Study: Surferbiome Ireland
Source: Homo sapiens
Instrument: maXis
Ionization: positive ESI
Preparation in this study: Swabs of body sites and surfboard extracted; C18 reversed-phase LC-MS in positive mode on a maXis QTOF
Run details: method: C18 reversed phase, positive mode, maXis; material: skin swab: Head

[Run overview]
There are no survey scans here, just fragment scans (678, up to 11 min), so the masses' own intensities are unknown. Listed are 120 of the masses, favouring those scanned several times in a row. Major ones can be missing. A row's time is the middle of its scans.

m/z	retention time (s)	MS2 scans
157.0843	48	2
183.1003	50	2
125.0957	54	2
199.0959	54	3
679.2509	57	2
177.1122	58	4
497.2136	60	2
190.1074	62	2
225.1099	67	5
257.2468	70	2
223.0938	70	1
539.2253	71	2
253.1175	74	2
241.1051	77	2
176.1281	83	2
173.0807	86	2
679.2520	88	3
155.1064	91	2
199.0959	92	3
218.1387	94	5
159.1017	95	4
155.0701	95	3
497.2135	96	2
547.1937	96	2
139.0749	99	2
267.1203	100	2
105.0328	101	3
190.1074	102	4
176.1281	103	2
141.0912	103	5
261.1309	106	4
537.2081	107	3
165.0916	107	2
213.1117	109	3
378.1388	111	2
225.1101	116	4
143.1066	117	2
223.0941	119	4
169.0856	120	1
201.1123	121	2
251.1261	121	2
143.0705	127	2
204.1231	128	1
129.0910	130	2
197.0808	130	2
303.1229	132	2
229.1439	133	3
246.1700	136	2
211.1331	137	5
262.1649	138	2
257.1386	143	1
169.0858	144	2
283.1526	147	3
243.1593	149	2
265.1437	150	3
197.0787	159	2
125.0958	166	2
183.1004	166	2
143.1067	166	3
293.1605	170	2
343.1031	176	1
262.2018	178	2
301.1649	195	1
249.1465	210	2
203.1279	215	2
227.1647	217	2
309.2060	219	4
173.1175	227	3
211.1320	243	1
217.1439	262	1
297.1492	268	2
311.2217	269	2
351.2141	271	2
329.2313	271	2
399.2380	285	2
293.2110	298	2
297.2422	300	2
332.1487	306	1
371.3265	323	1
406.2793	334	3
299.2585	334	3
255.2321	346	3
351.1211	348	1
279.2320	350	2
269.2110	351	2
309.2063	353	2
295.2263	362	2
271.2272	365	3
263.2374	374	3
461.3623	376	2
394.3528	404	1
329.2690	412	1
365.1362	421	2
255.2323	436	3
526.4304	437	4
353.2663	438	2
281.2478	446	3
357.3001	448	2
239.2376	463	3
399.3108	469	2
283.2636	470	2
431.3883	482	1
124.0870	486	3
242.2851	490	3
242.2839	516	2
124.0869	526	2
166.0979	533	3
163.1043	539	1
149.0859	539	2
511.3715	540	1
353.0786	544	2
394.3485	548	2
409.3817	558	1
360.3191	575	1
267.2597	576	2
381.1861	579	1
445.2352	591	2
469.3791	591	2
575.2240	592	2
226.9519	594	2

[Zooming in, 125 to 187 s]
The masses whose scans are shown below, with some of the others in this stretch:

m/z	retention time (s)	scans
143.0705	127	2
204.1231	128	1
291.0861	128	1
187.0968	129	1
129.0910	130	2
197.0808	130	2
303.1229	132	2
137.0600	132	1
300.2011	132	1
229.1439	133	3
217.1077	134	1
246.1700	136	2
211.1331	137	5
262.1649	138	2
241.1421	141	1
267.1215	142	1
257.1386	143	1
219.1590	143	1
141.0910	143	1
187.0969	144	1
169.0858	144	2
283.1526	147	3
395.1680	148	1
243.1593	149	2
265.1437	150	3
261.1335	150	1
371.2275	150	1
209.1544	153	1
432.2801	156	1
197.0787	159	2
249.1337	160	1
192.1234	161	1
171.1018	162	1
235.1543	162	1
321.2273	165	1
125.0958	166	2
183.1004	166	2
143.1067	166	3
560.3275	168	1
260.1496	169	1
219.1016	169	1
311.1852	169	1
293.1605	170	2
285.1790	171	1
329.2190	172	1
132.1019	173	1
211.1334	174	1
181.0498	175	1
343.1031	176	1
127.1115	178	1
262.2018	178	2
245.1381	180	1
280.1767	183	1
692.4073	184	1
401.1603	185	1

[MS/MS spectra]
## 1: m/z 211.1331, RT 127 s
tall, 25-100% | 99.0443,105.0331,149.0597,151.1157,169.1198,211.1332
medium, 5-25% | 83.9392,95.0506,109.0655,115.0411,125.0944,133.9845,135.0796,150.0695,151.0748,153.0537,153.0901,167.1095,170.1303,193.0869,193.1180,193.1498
Composition C12H19O3+; not identified further. Estimated probability 0.98.
Peaks: 211.1332 C12H19O3+ precursor; 153.0901 C9H13O2+; 153.0537 C8H9O3+; 151.0748 C9H11O2+; 149.0597 C9H9O2+; 135.0796 C9H11O+; 109.0655 C7H9O+; 105.0331 C7H5O+; 99.0443 C5H7O2+

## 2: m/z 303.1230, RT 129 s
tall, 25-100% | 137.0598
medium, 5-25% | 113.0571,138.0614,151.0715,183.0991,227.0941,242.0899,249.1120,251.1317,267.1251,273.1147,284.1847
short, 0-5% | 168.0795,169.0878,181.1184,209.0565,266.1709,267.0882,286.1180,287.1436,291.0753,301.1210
Ion C17H19O5+, likely [M+H]+ of C17H18O5; structure open. Estimated probability 0.77.
Peaks: 249.1120 C14H17O4+; 137.0598 C8H9O2+
Chance of each structure for C17H18O5 [M+H]+: Griffithane D, COC1=CC(=O)C(CCCc2ccc(O)c(OC)c2)=CC1=O: 0.10; something else: 0.90

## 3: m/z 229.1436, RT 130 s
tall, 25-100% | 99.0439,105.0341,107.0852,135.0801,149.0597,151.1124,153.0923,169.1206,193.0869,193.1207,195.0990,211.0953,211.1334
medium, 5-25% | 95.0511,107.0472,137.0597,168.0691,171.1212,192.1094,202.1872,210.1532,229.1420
Best ion formula, uncertain: C12H21O4+.

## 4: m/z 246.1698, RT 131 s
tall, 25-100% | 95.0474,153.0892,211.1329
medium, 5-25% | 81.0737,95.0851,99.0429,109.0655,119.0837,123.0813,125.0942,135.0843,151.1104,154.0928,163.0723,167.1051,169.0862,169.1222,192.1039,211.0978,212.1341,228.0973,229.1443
Composition C12H24NO4+; not identified further.

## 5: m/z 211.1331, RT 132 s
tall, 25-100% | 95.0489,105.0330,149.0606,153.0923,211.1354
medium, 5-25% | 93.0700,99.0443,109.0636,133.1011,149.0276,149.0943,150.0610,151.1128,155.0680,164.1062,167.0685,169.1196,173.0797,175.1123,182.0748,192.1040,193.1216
Composition C12H19O3+; not identified further. Estimated probability 0.99.
Peaks: 193.1216 C12H17O2+; 175.1123 C12H15O+; 149.0606 C9H9O2+; 133.1011 C10H13+; 105.0330 C7H5O+; 99.0443 C5H7O2+; 95.0489 C6H7O+; 93.0700 C7H9+

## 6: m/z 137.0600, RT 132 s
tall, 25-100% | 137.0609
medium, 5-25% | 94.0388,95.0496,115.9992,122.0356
Ion C8H9O2+, likely [M+H]+ of C8H8O2; structure open.

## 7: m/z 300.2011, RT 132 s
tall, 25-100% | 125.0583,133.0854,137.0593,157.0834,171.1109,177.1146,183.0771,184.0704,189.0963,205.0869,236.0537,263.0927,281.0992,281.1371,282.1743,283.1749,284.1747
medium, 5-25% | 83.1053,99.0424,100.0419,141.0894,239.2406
Best ion formula, uncertain: C12H30NO7+. This scan alone may not settle the call. Much of the strong signal is not assigned to this ion.

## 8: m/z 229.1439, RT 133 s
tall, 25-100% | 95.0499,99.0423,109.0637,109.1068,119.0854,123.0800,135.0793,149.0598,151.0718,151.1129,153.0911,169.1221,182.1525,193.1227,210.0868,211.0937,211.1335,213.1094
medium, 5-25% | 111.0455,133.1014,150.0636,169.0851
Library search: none. Formula: undetermined. Losses from the precursor: H2O to 211.1335, 2 H2O to 193.1227, C2H4O2 to 169.1221. Fragments with one fitting formula: 95.0499 C6H7O+.

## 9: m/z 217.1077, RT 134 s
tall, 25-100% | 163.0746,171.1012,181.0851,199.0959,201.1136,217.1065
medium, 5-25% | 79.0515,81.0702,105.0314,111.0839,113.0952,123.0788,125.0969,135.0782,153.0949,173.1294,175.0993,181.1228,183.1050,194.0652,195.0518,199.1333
Best ion formula, uncertain: C10H17O5+.

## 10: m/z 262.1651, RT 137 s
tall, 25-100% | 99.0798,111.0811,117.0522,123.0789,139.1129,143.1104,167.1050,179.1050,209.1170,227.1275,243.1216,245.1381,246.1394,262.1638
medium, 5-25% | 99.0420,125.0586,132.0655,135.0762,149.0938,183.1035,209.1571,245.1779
Best ion formula, uncertain: C12H24NO5+. This scan alone may not settle the call.

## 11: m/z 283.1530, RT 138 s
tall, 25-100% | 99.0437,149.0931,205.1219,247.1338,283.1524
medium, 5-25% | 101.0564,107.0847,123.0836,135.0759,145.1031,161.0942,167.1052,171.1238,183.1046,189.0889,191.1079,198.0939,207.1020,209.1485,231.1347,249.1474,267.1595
Best ion formula, uncertain: C15H23O5+. This scan alone may not settle the call.

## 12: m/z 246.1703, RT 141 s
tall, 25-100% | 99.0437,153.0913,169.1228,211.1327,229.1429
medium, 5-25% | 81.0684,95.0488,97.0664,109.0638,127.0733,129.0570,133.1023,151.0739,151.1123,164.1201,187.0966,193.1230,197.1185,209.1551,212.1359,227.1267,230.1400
Composition C12H24NO4+; not identified further. Estimated probability 1.00.
Peaks: 230.1400 C11H20NO4+; 229.1429 C12H21O4+; 211.1327 C12H19O3+; 197.1185 C11H17O3+; 193.1230 C12H17O2+; 187.0966 C9H15O4+; 169.1228 C10H17O2+; 153.0913 C9H13O2+; 151.1123 C10H15O+; 109.0638 C7H9O+; 99.0437 C5H7O2+; 95.0488 C6H7O+

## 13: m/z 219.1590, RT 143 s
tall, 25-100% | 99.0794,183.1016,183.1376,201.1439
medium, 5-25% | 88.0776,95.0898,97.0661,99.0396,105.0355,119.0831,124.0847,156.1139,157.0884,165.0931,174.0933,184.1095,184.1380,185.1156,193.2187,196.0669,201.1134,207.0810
Best ion formula, uncertain: C11H23O4+. Much of the strong signal is not assigned to this ion.

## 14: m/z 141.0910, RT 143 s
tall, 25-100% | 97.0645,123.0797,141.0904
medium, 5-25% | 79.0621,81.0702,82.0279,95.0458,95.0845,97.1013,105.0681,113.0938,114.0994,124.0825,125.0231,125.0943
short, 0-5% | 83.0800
Composition C8H13O2+; not identified further. Estimated probability 0.99.
Peaks: 141.0904 C8H13O2+ precursor; 123.0797 C8H11O+; 97.1013 C7H13+; 97.0645 C6H9O+; 95.0845 C7H11+; 81.0702 C6H9+

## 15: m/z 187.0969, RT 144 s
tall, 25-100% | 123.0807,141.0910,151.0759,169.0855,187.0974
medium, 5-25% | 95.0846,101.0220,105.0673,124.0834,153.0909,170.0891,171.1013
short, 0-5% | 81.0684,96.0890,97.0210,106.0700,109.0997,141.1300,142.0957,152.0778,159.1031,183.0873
Ion C9H15O4+, likely [M+H]+ of C9H14O4; structure open. Estimated probability 0.93.
Peaks: 187.0974 C9H15O4+ precursor; 169.0855 C9H13O3+; 151.0759 C9H11O2+; 141.0910 C8H13O2+; 123.0807 C8H11O+; 95.0846 C7H11+
Chance of each structure for C9H14O4 [M+H]+: 3-(7-oxooxepan-2-yl)propanoic acid, O=C(O)CCC1CCCCC(=O)O1: 0.06; something else: 0.94

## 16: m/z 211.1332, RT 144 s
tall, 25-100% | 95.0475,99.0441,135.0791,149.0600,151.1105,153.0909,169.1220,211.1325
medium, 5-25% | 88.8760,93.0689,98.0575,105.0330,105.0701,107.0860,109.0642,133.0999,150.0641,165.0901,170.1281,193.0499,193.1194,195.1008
Ion C12H19O3+, likely [M+H]+ of C12H18O3; structure open. Estimated probability 0.92.
Peaks: 211.1325 C12H19O3+ precursor; 195.1008 C11H15O3+; 169.1220 C10H17O2+; 165.0901 C10H13O2+; 153.0909 C9H13O2+; 149.0600 C9H9O2+; 109.0642 C7H9O+; 107.0860 C8H11+; 105.0701 C8H9+; 105.0330 C7H5O+; 99.0441 C5H7O2+; 93.0689 C7H9+

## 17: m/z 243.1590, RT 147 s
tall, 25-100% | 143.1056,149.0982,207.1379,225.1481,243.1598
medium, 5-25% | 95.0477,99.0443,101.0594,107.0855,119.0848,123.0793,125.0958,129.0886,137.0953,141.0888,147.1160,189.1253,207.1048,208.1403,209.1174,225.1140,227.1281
Ion C13H23O4+, likely [M+H]+ of C13H22O4; structure open. Estimated probability 0.93.
Peaks: 243.1598 C13H23O4+ precursor; 227.1281 C12H19O4+; 225.1481 C13H21O3+; 209.1174 C12H17O3+; 207.1379 C13H19O2+; 147.1160 C11H15+; 137.0953 C9H13O+; 125.0958 C8H13O+; 119.0848 C9H11+; 107.0855 C8H11+; 101.0594 C5H9O2+; 99.0443 C5H7O2+

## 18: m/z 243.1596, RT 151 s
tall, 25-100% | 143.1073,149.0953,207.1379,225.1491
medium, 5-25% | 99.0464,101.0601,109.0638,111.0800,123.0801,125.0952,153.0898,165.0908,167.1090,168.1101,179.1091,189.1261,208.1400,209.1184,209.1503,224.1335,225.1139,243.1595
Ion C13H23O4+, likely [M+H]+ of C13H22O4; structure open. Estimated probability 0.94.
Peaks: 243.1595 C13H23O4+ precursor; 225.1491 C13H21O3+; 209.1184 C12H17O3+; 207.1379 C13H19O2+; 165.0908 C10H13O2+; 149.0953 C10H13O+; 143.1073 C8H15O2+; 125.0952 C8H13O+; 123.0801 C8H11O+; 111.0800 C7H11O+; 109.0638 C7H9O+; 101.0601 C5H9O2+

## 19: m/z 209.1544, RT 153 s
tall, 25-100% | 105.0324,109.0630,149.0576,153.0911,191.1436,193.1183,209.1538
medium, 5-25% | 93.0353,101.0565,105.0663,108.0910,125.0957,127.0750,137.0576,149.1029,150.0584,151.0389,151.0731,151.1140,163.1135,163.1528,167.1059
Composition C13H21O2+; not identified further. Much of the strong signal is not assigned to this ion.

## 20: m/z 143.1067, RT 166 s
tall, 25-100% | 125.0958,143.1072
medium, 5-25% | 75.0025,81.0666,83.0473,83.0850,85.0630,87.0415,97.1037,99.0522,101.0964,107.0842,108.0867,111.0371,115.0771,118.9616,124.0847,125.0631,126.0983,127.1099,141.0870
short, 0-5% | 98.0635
Composition C8H15O2+; not identified further. Estimated probability 1.00. Class: Lactones. Possibly formed in the source.
Peaks: 143.1072 C8H15O2+ precursor; 125.0958 C8H13O+; 101.0964 C6H13O+; 83.0850 C6H11+

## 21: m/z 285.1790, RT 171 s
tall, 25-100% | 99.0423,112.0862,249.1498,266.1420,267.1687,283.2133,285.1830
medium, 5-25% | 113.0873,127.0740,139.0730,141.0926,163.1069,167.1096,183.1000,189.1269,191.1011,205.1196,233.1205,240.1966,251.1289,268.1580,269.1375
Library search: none. Formula: undetermined. Losses from the precursor: H2O to 267.1687. Fragments with one fitting formula: 163.1069 C6H15N2O3+, 112.0862 C5H10N3+.

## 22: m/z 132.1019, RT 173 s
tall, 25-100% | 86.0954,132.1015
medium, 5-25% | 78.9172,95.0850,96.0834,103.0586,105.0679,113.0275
Ion C6H14NO2+, likely [M+H]+ of C6H13NO2; structure open. Estimated probability 0.94. Class: Carboxylic acids and derivatives.
Peaks: 132.1015 C6H14NO2+ precursor; 86.0954 C5H12N+
Chance of each structure for C6H13NO2 [M+H]+: Leucine, CC(C)CC(N)C(=O)O: 0.07; Isoleucine, CCC(C)C(N)C(=O)O: 0.05; something else: 0.88

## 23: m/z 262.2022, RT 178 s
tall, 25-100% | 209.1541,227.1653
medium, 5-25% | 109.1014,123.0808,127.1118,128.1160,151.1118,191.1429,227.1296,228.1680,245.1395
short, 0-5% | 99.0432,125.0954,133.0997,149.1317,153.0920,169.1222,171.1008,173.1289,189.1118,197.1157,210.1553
Ion C13H28NO4+, likely [M+NH4]+ of C13H24O4; structure open. Estimated probability 0.97.
Peaks: 227.1653 C13H23O3+; 209.1541 C13H21O2+; 191.1429 C13H19O+; 189.1118 C9H17O4+; 151.1118 C10H15O+; 127.1118 C8H15O+; 125.0954 C8H13O+; 123.0808 C8H11O+; 109.1014 C8H13+

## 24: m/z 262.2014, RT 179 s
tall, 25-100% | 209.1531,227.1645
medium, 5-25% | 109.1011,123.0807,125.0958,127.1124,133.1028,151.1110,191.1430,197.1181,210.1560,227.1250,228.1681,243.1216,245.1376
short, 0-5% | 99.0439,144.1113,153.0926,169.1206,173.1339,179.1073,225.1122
Ion C13H28NO4+, likely [M+NH4]+ of C13H24O4; structure open. Estimated probability 0.96.
Peaks: 227.1645 C13H23O3+; 209.1531 C13H21O2+; 191.1430 C13H19O+; 151.1110 C10H15O+; 127.1124 C8H15O+; 125.0958 C8H13O+; 123.0807 C8H11O+; 109.1011 C8H13+; 99.0439 C5H7O2+

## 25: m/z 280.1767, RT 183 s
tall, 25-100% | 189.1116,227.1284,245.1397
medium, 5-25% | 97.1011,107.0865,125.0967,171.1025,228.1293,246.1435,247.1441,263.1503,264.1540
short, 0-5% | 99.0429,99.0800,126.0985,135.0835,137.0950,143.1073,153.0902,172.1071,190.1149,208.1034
Ion C12H26NO6+, likely [M+NH4]+ of C12H22O6; structure open. Estimated probability 0.96.
Peaks: 263.1503 C12H23O6+; 245.1397 C12H21O5+; 227.1284 C12H19O4+; 189.1116 C9H17O4+; 171.1025 C9H15O3+; 125.0967 C8H13O+; 107.0865 C8H11+; 97.1011 C7H13+

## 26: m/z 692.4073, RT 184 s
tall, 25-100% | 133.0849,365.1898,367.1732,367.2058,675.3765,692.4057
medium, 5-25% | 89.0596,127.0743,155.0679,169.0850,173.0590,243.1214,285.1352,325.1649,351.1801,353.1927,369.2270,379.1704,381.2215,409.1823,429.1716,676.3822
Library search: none. Formula: undetermined. Losses from the precursor: NH3 to 675.3765. Fragments with one fitting formula: 89.0596 C4H9O2+. Often a marker: 89.0596 (polyethylene glycol unit); isomers are possible.

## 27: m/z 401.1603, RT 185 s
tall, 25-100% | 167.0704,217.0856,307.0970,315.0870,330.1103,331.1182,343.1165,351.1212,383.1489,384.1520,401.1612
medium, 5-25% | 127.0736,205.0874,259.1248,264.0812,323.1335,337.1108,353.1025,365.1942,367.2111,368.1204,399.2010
Composition C22H25O7+; not identified further. Estimated probability 0.98.
Peaks: 401.1612 C22H25O7+ precursor; 383.1489 C22H23O6+; 353.1025 C20H17O6+; 351.1212 C21H19O5+; 343.1165 C19H19O6+; 331.1182 C18H19O6+; 330.1103 C18H18O6+•; 315.0870 C17H15O6+; 307.0970 C19H15O4+; 217.0856 C13H13O3+; 167.0704 C9H11O3+

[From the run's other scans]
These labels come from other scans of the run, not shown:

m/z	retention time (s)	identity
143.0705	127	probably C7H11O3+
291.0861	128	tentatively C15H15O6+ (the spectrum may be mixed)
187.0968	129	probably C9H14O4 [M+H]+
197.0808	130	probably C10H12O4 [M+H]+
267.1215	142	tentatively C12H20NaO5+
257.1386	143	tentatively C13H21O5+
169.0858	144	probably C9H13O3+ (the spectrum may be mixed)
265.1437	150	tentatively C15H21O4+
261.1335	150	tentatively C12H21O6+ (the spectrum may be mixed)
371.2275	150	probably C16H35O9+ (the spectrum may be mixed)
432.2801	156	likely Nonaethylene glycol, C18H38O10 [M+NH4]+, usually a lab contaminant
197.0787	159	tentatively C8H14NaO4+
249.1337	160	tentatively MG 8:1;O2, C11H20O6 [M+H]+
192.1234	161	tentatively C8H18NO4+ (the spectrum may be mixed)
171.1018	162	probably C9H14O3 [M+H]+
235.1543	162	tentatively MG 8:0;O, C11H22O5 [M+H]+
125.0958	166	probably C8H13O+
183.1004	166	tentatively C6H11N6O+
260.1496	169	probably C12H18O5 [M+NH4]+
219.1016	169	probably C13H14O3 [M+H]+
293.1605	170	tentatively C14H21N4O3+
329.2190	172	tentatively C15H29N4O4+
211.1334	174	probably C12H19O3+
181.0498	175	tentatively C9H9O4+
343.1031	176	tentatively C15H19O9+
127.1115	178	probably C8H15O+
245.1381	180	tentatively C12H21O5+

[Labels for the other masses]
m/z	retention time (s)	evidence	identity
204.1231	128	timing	probably [M+NH4]+ of the molecule that gives 187.0968 (C9H14O4)
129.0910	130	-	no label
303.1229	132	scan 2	probably C17H18O5 [M+H]+
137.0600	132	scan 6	probably C8H8O2 [M+H]+
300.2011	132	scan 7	tentatively C12H30NO7+ (the spectrum may be mixed)
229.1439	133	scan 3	tentatively C12H21O4+
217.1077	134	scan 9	tentatively C10H17O5+
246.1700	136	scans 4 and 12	probably C12H24NO4+
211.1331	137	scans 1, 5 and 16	probably C12H18O3 [M+H]+
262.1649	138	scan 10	tentatively C12H24NO5+
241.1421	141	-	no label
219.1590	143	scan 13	tentatively C11H23O4+ (the spectrum may be mixed)
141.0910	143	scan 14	C8H13O2+
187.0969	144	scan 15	probably C9H14O4 [M+H]+
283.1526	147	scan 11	tentatively C15H23O5+
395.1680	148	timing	probably [2M+Na]+ of the molecule that gives 187.0969 (C9H14O4)
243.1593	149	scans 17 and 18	probably C13H22O4 [M+H]+
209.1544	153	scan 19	probably C13H21O2+ (the spectrum may be mixed)
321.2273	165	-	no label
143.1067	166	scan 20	C8H15O2+
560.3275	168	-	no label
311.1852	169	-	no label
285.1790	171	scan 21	no label
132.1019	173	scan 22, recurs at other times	probably C6H13NO2 [M+H]+ (perhaps background, or a peak's tail)
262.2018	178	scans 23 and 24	probably C13H24O4 [M+NH4]+
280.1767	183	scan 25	probably C12H22O6 [M+NH4]+
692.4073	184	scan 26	no label
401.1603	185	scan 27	C22H25O7+

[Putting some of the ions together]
- At 129 s, 2 masses probably come from one molecule, C9H14O4: 187.0968 [M+H]+ and 204.1231 [M+NH4]+.
- At 144 s, 2 masses probably come from one molecule, C9H14O4: 187.0969 [M+H]+ and 395.1680 [2M+Na]+.